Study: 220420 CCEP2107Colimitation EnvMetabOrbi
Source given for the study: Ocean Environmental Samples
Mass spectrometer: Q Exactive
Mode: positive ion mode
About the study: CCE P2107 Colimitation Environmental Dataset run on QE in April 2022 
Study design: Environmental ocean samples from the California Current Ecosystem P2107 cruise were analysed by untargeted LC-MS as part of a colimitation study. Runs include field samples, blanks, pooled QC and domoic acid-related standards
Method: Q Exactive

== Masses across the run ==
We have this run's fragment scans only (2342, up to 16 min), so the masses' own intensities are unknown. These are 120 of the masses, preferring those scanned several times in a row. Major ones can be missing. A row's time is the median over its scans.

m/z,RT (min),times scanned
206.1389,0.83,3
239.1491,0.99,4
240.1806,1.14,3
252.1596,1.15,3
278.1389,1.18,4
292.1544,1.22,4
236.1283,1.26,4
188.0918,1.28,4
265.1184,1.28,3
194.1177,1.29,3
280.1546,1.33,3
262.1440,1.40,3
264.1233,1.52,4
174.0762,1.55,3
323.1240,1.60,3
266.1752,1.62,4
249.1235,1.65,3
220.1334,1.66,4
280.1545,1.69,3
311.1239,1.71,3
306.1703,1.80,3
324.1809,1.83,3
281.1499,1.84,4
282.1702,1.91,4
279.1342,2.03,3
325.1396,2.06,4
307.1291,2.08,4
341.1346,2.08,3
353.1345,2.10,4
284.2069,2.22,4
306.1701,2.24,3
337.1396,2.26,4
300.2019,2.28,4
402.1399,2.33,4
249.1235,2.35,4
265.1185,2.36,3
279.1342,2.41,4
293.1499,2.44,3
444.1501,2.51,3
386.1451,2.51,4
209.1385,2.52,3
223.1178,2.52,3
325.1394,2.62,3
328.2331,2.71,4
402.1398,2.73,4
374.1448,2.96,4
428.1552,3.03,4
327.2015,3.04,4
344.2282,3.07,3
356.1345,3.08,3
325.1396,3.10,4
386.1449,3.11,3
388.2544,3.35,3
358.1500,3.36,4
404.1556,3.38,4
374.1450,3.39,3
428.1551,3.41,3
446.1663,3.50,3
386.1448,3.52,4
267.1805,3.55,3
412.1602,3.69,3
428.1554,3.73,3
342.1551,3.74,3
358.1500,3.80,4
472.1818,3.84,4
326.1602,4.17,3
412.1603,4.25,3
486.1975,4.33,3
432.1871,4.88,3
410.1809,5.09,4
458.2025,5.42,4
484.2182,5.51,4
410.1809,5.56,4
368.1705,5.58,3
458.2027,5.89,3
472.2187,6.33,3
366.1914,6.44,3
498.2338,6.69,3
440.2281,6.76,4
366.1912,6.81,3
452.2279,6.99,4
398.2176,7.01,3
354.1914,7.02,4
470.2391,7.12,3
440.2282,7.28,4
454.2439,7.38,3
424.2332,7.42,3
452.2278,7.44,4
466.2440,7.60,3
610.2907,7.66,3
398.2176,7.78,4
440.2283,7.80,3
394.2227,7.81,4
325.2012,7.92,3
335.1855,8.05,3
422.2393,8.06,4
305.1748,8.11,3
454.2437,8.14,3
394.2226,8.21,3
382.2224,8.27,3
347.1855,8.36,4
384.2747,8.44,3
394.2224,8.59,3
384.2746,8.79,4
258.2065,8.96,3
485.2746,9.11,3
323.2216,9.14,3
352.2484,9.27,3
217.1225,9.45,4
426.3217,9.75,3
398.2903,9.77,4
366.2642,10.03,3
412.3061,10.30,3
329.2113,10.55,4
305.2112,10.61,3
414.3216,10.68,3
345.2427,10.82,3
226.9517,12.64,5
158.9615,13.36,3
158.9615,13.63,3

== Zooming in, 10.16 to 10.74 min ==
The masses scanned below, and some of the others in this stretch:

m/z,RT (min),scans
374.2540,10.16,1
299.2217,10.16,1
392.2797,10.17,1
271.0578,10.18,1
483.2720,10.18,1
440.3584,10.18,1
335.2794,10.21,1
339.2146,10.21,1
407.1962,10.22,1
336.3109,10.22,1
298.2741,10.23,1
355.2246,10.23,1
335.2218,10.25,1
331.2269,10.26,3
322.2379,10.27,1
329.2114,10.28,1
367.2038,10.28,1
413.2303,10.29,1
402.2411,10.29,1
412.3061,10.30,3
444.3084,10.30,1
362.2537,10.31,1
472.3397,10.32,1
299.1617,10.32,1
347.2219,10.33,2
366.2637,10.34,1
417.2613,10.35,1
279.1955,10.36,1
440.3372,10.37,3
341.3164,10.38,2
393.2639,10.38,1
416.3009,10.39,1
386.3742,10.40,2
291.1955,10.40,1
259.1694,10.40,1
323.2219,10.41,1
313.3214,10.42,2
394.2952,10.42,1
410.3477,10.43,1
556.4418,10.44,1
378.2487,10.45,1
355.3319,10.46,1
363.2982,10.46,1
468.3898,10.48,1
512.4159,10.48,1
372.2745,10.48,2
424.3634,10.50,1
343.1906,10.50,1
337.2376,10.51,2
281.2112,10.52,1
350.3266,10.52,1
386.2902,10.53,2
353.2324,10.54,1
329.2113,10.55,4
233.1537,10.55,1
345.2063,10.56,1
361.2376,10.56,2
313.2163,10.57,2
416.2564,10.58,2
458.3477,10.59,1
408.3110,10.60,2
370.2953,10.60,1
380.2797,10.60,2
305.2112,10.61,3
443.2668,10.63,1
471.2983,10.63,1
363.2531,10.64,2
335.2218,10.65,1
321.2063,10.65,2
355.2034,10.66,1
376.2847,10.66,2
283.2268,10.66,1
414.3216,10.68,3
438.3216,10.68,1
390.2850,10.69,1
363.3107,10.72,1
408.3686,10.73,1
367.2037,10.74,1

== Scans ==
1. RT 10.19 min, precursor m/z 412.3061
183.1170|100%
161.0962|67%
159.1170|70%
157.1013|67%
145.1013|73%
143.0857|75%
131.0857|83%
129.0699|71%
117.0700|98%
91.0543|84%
The ion is C23H42NO5+. Confidence 0.97.
Fragment ions:
183.1170 = C14H15+
161.0962 = C11H13O+
159.1170 = C12H15+
157.1013 = C12H13+
145.1013 = C11H13+
143.0857 = C11H11+
131.0857 = C10H11+
129.0699 = C10H9+
117.0700 = C9H9+
91.0543 = C7H7+

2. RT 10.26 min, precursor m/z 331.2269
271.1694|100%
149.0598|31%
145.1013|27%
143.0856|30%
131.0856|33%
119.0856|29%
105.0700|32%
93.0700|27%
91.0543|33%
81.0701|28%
The ion is C21H31O3+. Confidence 0.99.
Fragment ions:
271.1694 = C18H23O2+ loss of C3H8O
149.0598 = C9H9O2+
145.1013 = C11H13+
143.0856 = C11H11+
131.0856 = C10H11+
119.0856 = C9H11+
105.0700 = C8H9+
93.0700 = C7H9+
91.0543 = C7H7+
81.0701 = C6H9+

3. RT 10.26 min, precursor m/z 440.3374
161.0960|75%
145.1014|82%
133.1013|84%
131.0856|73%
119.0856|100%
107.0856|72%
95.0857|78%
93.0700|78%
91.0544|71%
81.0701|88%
The ion is C25H46NO5+. Confidence 0.91.
Fragment ions:
161.0960 = C11H13O+
145.1014 = C11H13+
133.1013 = C10H13+
131.0856 = C10H11+
119.0856 = C9H11+
107.0856 = C8H11+
95.0857 = C7H11+
93.0700 = C7H9+
91.0544 = C7H7+
81.0701 = C6H9+

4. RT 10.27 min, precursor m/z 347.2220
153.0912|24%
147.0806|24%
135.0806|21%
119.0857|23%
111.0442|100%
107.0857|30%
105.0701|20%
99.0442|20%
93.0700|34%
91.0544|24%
C21H31O4+; most likely C21H30O4 as [M+H]+. No structure assigned. Confidence 0.91.
Fragment ions:
153.0912 = C9H13O2+
147.0806 = C10H11O+
135.0806 = C9H11O+
119.0857 = C9H11+
111.0442 = C6H7O2+
107.0857 = C8H11+
105.0701 = C8H9+
99.0442 = C5H7O2+
93.0700 = C7H9+
91.0544 = C7H7+

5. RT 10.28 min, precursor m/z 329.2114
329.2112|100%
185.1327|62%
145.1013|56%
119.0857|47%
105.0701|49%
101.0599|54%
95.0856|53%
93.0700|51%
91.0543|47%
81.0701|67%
Elutes with scan 4, and together they fit one molecule, C21H30O4, as [M+H]+ there and [M+H-H2O]+ here. The ion is then C21H29O3+.
Fragment ions:
329.2112 = precursor
185.1327 = C14H17+
145.1013 = C11H13+
119.0857 = C9H11+
105.0701 = C8H9+
101.0599 = C5H9O2+
95.0856 = C7H11+
93.0700 = C7H9+
91.0543 = C7H7+
81.0701 = C6H9+

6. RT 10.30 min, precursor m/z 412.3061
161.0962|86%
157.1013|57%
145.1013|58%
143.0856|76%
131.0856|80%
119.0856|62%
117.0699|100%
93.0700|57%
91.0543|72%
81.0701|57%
The ion is C23H42NO5+. Confidence 0.97.
Fragment ions:
161.0962 = C11H13O+
157.1013 = C12H13+
145.1013 = C11H13+
143.0856 = C11H11+
131.0856 = C10H11+
119.0856 = C9H11+
117.0699 = C9H9+
93.0700 = C7H9+
91.0543 = C7H7+
81.0701 = C6H9+

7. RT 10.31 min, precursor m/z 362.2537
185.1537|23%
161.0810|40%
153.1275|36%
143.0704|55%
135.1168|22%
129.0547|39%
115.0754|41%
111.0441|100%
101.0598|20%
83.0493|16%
The ion is C18H36NO6+. Confidence 1.00. Class: Fatty Acyls.
Fragment ions:
185.1537 = C11H21O2+
161.0810 = C7H13O4+
153.1275 = C10H17O+
143.0704 = C7H11O3+
135.1168 = C10H15+
129.0547 = C6H9O3+
115.0754 = C6H11O2+
111.0441 = C6H7O2+
101.0598 = C5H9O2+
83.0493 = C5H7O+

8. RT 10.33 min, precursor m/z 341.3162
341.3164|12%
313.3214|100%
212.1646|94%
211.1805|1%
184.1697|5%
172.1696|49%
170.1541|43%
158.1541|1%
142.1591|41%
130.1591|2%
C20H41N2O2+; most likely C20H40N2O2 as [M+H]+. No structure assigned. Confidence 0.99.
Fragment ions:
341.3164 = precursor
313.3214 = C19H41N2O+ loss of CO
212.1646 = C12H22NO2+
184.1697 = C11H22NO+
172.1696 = C10H22NO+
170.1541 = C10H20NO+
142.1591 = C9H20N+

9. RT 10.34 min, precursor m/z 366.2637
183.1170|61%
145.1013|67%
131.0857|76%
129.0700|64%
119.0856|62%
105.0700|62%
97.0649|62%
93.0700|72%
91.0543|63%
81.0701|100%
The ion is C21H36NO4+. Confidence 1.00.
Fragment ions:
183.1170 = C14H15+
145.1013 = C11H13+
131.0857 = C10H11+
129.0700 = C10H9+
119.0856 = C9H11+
105.0700 = C8H9+
97.0649 = C6H9O+
93.0700 = C7H9+
91.0543 = C7H7+
81.0701 = C6H9+

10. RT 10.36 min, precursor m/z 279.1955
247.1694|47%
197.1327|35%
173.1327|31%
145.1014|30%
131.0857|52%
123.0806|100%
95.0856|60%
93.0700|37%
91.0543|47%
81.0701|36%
The ion is C17H27O3+. Confidence 0.99.
Fragment ions:
247.1694 = C16H23O2+ loss of CH4O
197.1327 = C15H17+
173.1327 = C13H17+
145.1014 = C11H13+
131.0857 = C10H11+
123.0806 = C8H11O+
95.0856 = C7H11+
93.0700 = C7H9+
91.0543 = C7H7+
81.0701 = C6H9+

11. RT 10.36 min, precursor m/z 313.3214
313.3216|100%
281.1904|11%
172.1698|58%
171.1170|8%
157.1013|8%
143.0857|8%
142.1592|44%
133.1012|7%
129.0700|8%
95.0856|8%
C19H41N2O+; most likely C19H40N2O as [M+H]+. No structure assigned. Confidence 0.90. Class: Carboxylic acids and derivatives.
Fragment ions:
313.3216 = precursor
172.1698 = C10H22NO+
142.1592 = C9H20N+
133.1012 = C10H13+
95.0856 = C7H11+

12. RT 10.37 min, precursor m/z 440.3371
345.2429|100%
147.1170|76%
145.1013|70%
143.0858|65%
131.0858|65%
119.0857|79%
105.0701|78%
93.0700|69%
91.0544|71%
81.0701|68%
C25H46NO5+; most likely C25H42O5 as [M+NH4]+. No structure assigned. Confidence 0.85.
Fragment ions:
345.2429 = C22H33O3+
147.1170 = C11H15+
145.1013 = C11H13+
143.0858 = C11H11+
131.0858 = C10H11+
119.0857 = C9H11+
105.0701 = C8H9+
93.0700 = C7H9+
91.0544 = C7H7+
81.0701 = C6H9+

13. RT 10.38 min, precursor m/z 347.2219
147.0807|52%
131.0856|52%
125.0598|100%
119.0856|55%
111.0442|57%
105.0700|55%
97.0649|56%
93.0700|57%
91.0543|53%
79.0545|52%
C21H31O4+; most likely C21H30O4 as [M+H]+. No structure assigned. Confidence 0.77.
Fragment ions:
147.0807 = C10H11O+
131.0856 = C10H11+
125.0598 = C7H9O2+
119.0856 = C9H11+
111.0442 = C6H7O2+
105.0700 = C8H9+
97.0649 = C6H9O+
93.0700 = C7H9+
91.0543 = C7H7+
79.0545 = C6H7+

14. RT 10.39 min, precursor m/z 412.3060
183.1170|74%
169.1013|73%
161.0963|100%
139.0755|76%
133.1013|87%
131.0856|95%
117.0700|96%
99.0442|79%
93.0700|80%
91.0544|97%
The ion is C23H42NO5+. Confidence 0.97.
Fragment ions:
183.1170 = C14H15+
169.1013 = C13H13+
161.0963 = C11H13O+
139.0755 = C8H11O2+
133.1013 = C10H13+
131.0856 = C10H11+
117.0700 = C9H9+
99.0442 = C5H7O2+
93.0700 = C7H9+
91.0544 = C7H7+

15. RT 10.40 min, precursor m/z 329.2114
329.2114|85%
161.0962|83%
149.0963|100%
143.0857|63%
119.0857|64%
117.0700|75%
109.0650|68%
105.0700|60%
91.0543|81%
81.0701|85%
The ion is C21H29O3+. Confidence 1.00.
Fragment ions:
329.2114 = precursor
161.0962 = C11H13O+
149.0963 = C10H13O+
143.0857 = C11H11+
119.0857 = C9H11+
117.0700 = C9H9+
109.0650 = C7H9O+
105.0700 = C8H9+
91.0543 = C7H7+
81.0701 = C6H9+

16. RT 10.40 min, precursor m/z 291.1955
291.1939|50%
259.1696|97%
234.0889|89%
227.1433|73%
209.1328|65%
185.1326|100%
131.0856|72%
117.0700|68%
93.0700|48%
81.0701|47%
The ion is C18H27O3+. May be an in-source fragment. Confidence 1.00.
Fragment ions:
291.1939 = precursor
259.1696 = C17H23O2+ loss of CH4O
227.1433 = C16H19O+
209.1328 = C16H17+
185.1326 = C14H17+
131.0856 = C10H11+
117.0700 = C9H9+
93.0700 = C7H9+
81.0701 = C6H9+

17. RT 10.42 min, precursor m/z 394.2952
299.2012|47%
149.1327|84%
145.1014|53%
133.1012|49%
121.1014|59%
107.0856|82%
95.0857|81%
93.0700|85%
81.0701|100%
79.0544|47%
The ion is C23H40NO4+. Confidence 1.00.
Fragment ions:
299.2012 = C20H27O2+
149.1327 = C11H17+
145.1014 = C11H13+
133.1012 = C10H13+
121.1014 = C9H13+
107.0856 = C8H11+
95.0857 = C7H11+
93.0700 = C7H9+
81.0701 = C6H9+
79.0544 = C6H7+

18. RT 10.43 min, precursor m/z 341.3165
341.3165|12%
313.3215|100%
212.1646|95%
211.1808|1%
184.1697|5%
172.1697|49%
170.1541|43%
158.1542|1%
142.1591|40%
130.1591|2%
The ion is C20H41N2O2+. Confidence 1.00.
Fragment ions:
341.3165 = precursor
313.3215 = C19H41N2O+ loss of CO
212.1646 = C12H22NO2+
184.1697 = C11H22NO+
172.1697 = C10H22NO+
170.1541 = C10H20NO+
142.1591 = C9H20N+

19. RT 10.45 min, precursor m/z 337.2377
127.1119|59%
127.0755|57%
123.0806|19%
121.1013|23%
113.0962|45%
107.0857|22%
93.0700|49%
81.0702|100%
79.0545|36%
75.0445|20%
C20H33O4+; most likely C20H32O4 as [M+H]+. No structure assigned. Confidence 0.83.
Chance of each structure for C20H32O4 [M+H]+:
methyl 16-methoxy-9-oxooctadeca-10,12,14-trienoate, CCC(C=CC=CC=CC(=O)CCCCCCCC(=O)OC)OC 0.08
methyl 15-methoxy-8-oxooctadeca-9,11,13-trienoate, CCCC(C=CC=CC=CC(=O)CCCCCCC(=O)OC)OC 0.03
other 0.89
Fragment ions:
127.1119 = C8H15O+
127.0755 = C7H11O2+
123.0806 = C8H11O+
121.1013 = C9H13+
113.0962 = C7H13O+
107.0857 = C8H11+
93.0700 = C7H9+
81.0702 = C6H9+
79.0545 = C6H7+
75.0445 = C3H7O2+

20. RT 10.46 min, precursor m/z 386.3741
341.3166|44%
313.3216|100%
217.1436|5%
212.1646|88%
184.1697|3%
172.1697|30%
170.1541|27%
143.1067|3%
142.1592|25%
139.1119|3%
Tentative composition C22H48N3O2+. Confidence 0.85.
Fragment ions:
341.3166 = C20H41N2O2+ loss of C2H7N
313.3216 = C19H41N2O+ loss of C3H7NO
212.1646 = C12H22NO2+
172.1697 = C10H22NO+
170.1541 = C10H20NO+
142.1592 = C9H20N+

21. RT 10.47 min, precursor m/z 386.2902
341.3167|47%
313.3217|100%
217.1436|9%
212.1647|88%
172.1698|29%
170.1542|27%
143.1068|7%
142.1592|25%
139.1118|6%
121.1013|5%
Tentative composition C21H40NO5+. This scan alone may not settle the call. Confidence 0.80.
Fragment ions:
217.1436 = C11H21O4+
212.1647 = C12H22NO2+
172.1698 = C10H22NO+
170.1542 = C10H20NO+
143.1068 = C8H15O2+
139.1118 = C9H15O+
121.1013 = C9H13+

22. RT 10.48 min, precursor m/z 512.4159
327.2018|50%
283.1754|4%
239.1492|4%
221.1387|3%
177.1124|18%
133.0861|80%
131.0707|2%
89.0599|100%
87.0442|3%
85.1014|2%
C26H58NO8+; most likely C26H54O8 as [M+NH4]+. No structure assigned. Confidence 0.96. Class: Organooxygen compounds.
Fragment ions:
327.2018 = C14H31O8+
283.1754 = C12H27O7+
239.1492 = C10H23O6+
177.1124 = C8H17O4+
133.0861 = C6H13O3+
89.0599 = C4H9O2+

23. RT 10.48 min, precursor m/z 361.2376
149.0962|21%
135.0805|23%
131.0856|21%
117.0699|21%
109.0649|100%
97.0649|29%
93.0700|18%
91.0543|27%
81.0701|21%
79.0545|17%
The ion is C22H33O4+. Confidence 1.00.
Fragment ions:
149.0962 = C10H13O+
135.0805 = C9H11O+
131.0856 = C10H11+
117.0699 = C9H9+
109.0649 = C7H9O+
97.0649 = C6H9O+
93.0700 = C7H9+
91.0543 = C7H7+
81.0701 = C6H9+
79.0545 = C6H7+

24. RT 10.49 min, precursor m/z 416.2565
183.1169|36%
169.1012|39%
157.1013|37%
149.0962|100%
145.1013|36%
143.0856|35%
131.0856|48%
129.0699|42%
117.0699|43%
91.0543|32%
Small ions: 169.1012 C13H13+, 157.1013 C12H13+, 149.0962 C10H13O+, 145.1013 C11H13+, 143.0856 C11H11+, 131.0856 C10H11+, 129.0699 C10H9+, 117.0699 C9H9+, 91.0543 C7H7+. Ranked ion formulas (unconfirmed): C21H39NO5P+, score 0.25.

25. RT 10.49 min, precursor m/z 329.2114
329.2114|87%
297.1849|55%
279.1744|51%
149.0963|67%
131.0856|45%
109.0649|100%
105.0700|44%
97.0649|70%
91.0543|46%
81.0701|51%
The ion is C21H29O3+. Confidence 1.00.
Fragment ions:
329.2114 = precursor
297.1849 = C20H25O2+ loss of CH4O
279.1744 = C20H23O+
149.0963 = C10H13O+
131.0856 = C10H11+
109.0649 = C7H9O+
105.0700 = C8H9+
97.0649 = C6H9O+
91.0543 = C7H7+
81.0701 = C6H9+

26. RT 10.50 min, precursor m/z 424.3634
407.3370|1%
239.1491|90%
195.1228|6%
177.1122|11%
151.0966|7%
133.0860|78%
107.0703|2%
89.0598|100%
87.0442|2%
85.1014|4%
[M+NH4]+ of C22H46O6: Laureth-5, CCCCCCCCCCCCOCCOCCOCCOCCOCCO, or an isomer much like it. Confidence 0.92. Class: Organooxygen compounds.
Chance of each structure for C22H46O6 [M+NH4]+:
Laureth-5, CCCCCCCCCCCCOCCOCCOCCOCCOCCO 0.49
other 0.51
Fragment ions:
239.1491 = C10H23O6+
195.1228 = C8H19O5+
151.0966 = C6H15O4+

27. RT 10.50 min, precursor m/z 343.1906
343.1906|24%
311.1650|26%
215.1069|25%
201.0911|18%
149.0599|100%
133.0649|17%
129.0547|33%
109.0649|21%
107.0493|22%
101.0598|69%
The ion is C21H27O4+. Confidence 1.00.
Fragment ions:
343.1906 = precursor
311.1650 = C20H23O3+ loss of CH4O
215.1069 = C14H15O2+
201.0911 = C13H13O2+
149.0599 = C9H9O2+
133.0649 = C9H9O+
129.0547 = C6H9O3+
109.0649 = C7H9O+
107.0493 = C7H7O+
101.0598 = C5H9O2+

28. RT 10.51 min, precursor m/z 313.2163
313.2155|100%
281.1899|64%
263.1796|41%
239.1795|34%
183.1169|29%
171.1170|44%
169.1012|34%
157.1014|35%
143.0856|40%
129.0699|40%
The ion is C21H29O2+. Confidence 1.00.
Fragment ions:
313.2155 = precursor
281.1899 = C20H25O+ loss of CH4O
263.1796 = C20H23+
239.1795 = C18H23+ loss of C3H6O2
183.1169 = C14H15+
171.1170 = C13H15+
169.1012 = C13H13+
157.1014 = C12H13+
143.0856 = C11H11+
129.0699 = C10H9+

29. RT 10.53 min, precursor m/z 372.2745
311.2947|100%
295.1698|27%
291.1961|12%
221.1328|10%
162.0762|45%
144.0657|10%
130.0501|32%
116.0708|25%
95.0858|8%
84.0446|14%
C20H38NO5+; most likely C20H37NO5 as [M+H]+. No structure assigned. Confidence 0.94.
Fragment ions:
291.1961 = C18H27O3+
162.0762 = C6H12NO4+
144.0657 = C6H10NO3+
130.0501 = C5H8NO3+
116.0708 = C5H10NO2+
95.0858 = C7H11+
84.0446 = C4H6NO+

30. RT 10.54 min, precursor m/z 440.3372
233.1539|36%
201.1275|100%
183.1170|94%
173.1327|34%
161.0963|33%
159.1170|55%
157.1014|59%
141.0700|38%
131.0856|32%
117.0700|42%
Tentative composition C25H46NO5+. Confidence 0.88.
Fragment ions:
233.1539 = C15H21O2+
201.1275 = C14H17O+
183.1170 = C14H15+
173.1327 = C13H17+
161.0963 = C11H13O+
159.1170 = C12H15+
157.1014 = C12H13+
141.0700 = C11H9+
131.0856 = C10H11+
117.0700 = C9H9+

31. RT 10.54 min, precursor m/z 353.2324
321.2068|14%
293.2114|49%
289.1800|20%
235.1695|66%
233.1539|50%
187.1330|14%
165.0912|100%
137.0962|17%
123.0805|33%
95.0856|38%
The ion is C20H33O5+. Confidence 1.00.
Fragment ions:
321.2068 = C19H29O4+ loss of CH4O
293.2114 = C18H29O3+ loss of C2H4O2
289.1800 = C18H25O3+
235.1695 = C15H23O2+
233.1539 = C15H21O2+
187.1330 = C10H19O3+
165.0912 = C10H13O2+
137.0962 = C9H13O+
123.0805 = C8H11O+
95.0856 = C7H11+

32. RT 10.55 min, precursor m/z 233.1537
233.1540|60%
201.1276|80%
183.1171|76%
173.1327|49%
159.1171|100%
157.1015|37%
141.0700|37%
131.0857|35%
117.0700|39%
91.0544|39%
The ion is C15H21O2+. Confidence 1.00.
Fragment ions:
233.1540 = precursor
201.1276 = C14H17O+ loss of CH4O
183.1171 = C14H15+
173.1327 = C13H17+ loss of C2H4O2
159.1171 = C12H15+ loss of C3H6O2
157.1015 = C12H13+ loss of C3H8O2
131.0857 = C10H11+
117.0700 = C9H9+
91.0544 = C7H7+

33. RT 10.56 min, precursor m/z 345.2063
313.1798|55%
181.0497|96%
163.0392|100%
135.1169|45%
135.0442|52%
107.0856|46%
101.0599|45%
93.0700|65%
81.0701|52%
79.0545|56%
The ion is C21H29O4+. Confidence 0.98.
Fragment ions:
313.1798 = C20H25O3+ loss of CH4O
181.0497 = C9H9O4+
163.0392 = C9H7O3+
135.1169 = C10H15+
135.0442 = C8H7O2+
107.0856 = C8H11+
101.0599 = C5H9O2+
93.0700 = C7H9+
81.0701 = C6H9+
79.0545 = C6H7+

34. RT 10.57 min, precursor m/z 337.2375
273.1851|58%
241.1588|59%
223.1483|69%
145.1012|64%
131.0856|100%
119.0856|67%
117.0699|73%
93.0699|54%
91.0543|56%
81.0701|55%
C20H33O4+; most likely C20H32O4 as [M+H]+. No structure assigned. Confidence 0.72.
Fragment ions:
273.1851 = C18H25O2+
241.1588 = C17H21O+
223.1483 = C17H19+
145.1012 = C11H13+
131.0856 = C10H11+
119.0856 = C9H11+
117.0699 = C9H9+
93.0699 = C7H9+
91.0543 = C7H7+
81.0701 = C6H9+

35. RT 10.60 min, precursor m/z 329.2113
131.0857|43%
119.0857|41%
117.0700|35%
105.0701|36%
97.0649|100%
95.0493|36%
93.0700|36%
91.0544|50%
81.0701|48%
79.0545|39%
The ion is C21H29O3+. Confidence 1.00.
Fragment ions:
131.0857 = C10H11+
119.0857 = C9H11+
117.0700 = C9H9+
105.0701 = C8H9+
97.0649 = C6H9O+
95.0493 = C6H7O+
93.0700 = C7H9+
91.0544 = C7H7+
81.0701 = C6H9+
79.0545 = C6H7+

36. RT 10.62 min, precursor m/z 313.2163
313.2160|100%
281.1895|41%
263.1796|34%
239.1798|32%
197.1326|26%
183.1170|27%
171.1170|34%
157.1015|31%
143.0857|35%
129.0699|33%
The ion is C21H29O2+. Confidence 1.00.
Fragment ions:
313.2160 = precursor
281.1895 = C20H25O+ loss of CH4O
263.1796 = C20H23+
239.1798 = C18H23+ loss of C3H6O2
197.1326 = C15H17+
183.1170 = C14H15+
171.1170 = C13H15+
157.1015 = C12H13+
143.0857 = C11H11+
129.0699 = C10H9+

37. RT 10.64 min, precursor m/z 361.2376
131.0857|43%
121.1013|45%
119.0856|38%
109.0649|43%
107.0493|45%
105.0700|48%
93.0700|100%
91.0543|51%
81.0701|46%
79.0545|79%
The ion is C22H33O4+. Confidence 1.00.
Fragment ions:
131.0857 = C10H11+
121.1013 = C9H13+
119.0856 = C9H11+
109.0649 = C7H9O+
107.0493 = C7H7O+
105.0700 = C8H9+
93.0700 = C7H9+
91.0543 = C7H7+
81.0701 = C6H9+
79.0545 = C6H7+

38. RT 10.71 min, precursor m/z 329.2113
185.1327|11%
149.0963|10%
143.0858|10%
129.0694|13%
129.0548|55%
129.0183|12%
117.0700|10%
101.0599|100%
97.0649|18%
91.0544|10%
A weak lead: FA 20:7;O methyl ester, C21H28O3, [M+H]+. Confidence 0.55.
Fragment ions:
185.1327 = C14H17+
149.0963 = C10H13O+
143.0858 = C11H11+
129.0694 = C10H9+
129.0548 = C6H9O3+
117.0700 = C9H9+
101.0599 = C5H9O2+
97.0649 = C6H9O+
91.0544 = C7H7+

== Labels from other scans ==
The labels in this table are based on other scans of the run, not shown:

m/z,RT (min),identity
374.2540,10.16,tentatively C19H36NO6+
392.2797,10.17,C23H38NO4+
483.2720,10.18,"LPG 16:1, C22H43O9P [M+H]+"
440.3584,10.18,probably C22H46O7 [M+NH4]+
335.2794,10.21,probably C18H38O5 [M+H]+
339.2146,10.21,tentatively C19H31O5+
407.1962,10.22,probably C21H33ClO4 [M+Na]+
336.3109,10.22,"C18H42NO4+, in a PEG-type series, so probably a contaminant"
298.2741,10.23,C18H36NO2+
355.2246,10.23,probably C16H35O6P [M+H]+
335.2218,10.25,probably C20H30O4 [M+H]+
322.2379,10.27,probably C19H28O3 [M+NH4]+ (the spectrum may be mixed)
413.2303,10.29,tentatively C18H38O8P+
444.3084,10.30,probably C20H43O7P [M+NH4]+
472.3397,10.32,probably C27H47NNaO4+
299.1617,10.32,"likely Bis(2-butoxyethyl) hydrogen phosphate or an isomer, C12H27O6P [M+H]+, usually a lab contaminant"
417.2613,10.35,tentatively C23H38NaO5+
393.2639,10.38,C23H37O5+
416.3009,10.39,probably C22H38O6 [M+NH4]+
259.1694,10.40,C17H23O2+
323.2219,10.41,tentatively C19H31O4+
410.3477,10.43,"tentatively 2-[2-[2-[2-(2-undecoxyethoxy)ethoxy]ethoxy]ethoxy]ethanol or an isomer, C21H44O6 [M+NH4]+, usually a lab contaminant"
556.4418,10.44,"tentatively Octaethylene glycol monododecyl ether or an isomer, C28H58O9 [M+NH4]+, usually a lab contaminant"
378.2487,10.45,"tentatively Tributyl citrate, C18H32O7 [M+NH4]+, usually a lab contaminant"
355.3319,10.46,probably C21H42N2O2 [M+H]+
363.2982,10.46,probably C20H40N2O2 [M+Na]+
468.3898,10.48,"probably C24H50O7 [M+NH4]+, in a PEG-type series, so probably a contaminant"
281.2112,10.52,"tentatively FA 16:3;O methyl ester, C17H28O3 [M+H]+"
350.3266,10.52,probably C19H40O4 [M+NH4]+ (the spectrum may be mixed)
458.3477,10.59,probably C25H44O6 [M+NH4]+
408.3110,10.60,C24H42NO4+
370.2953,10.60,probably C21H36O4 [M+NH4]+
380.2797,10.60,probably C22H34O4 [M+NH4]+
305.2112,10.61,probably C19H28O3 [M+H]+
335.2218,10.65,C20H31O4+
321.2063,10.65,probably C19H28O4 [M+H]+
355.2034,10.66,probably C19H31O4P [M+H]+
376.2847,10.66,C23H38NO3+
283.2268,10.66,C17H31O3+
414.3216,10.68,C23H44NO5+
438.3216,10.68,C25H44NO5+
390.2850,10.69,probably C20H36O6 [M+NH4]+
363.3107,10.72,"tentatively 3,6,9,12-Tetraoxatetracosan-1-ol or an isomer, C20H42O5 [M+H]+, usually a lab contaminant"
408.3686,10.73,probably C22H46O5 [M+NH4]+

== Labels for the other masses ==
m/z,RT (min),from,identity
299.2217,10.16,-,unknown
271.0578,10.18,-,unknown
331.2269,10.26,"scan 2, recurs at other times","C21H31O3+ (perhaps background, or a peak's tail)"
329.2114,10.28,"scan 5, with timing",probably [M+H-H2O]+ of the molecule that gives 347.2219 (C21H30O4)
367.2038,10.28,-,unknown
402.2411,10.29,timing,probably [M+NH4]+ of the molecule that gives 407.1962 (C21H33ClO4)
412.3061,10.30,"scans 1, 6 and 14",C23H42NO5+
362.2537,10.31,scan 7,C18H36NO6+
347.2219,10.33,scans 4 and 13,probably C21H30O4 [M+H]+
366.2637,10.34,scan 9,C21H36NO4+
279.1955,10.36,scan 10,C17H27O3+
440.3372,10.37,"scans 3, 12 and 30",probably C25H42O5 [M+NH4]+
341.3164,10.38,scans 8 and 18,probably C20H40N2O2 [M+H]+
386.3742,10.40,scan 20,tentatively C22H48N3O2+
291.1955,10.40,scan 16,C18H27O3+
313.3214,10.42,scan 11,probably C19H40N2O [M+H]+
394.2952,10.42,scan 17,C23H40NO4+
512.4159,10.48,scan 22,"probably C26H54O8 [M+NH4]+, in a PEG-type series, so probably a contaminant"
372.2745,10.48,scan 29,probably C20H37NO5 [M+H]+
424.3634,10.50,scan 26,"Laureth-5 or an isomer, C22H46O6 [M+NH4]+, usually a lab contaminant"
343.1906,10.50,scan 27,C21H27O4+
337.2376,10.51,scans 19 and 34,probably C20H32O4 [M+H]+
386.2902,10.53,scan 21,tentatively C21H40NO5+
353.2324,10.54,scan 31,C20H33O5+
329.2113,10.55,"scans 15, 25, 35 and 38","tentatively FA 20:7;O methyl ester, C21H28O3 [M+H]+"
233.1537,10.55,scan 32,C15H21O2+
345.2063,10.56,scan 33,C21H29O4+
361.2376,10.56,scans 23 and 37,C22H33O4+
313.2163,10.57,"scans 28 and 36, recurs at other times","C21H29O2+ (perhaps background, or a peak's tail)"
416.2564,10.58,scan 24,unknown
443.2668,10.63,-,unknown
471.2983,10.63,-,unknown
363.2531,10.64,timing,probably [M+H]+ of the molecule that gives 380.2797 (C22H34O4)
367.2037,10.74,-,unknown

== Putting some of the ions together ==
- At 10.22 min, 2 masses probably come from one molecule, C21H33ClO4: 407.1962 [M+Na]+ and 402.2411 [M+NH4]+.
- At 10.33 min, 2 masses probably come from one molecule, C21H30O4: 347.2219 [M+H]+ and 329.2114 [M+H-H2O]+.
- At 10.60 min, 2 masses probably come from one molecule, C22H34O4: 380.2797 [M+NH4]+ and 363.2531 [M+H]+.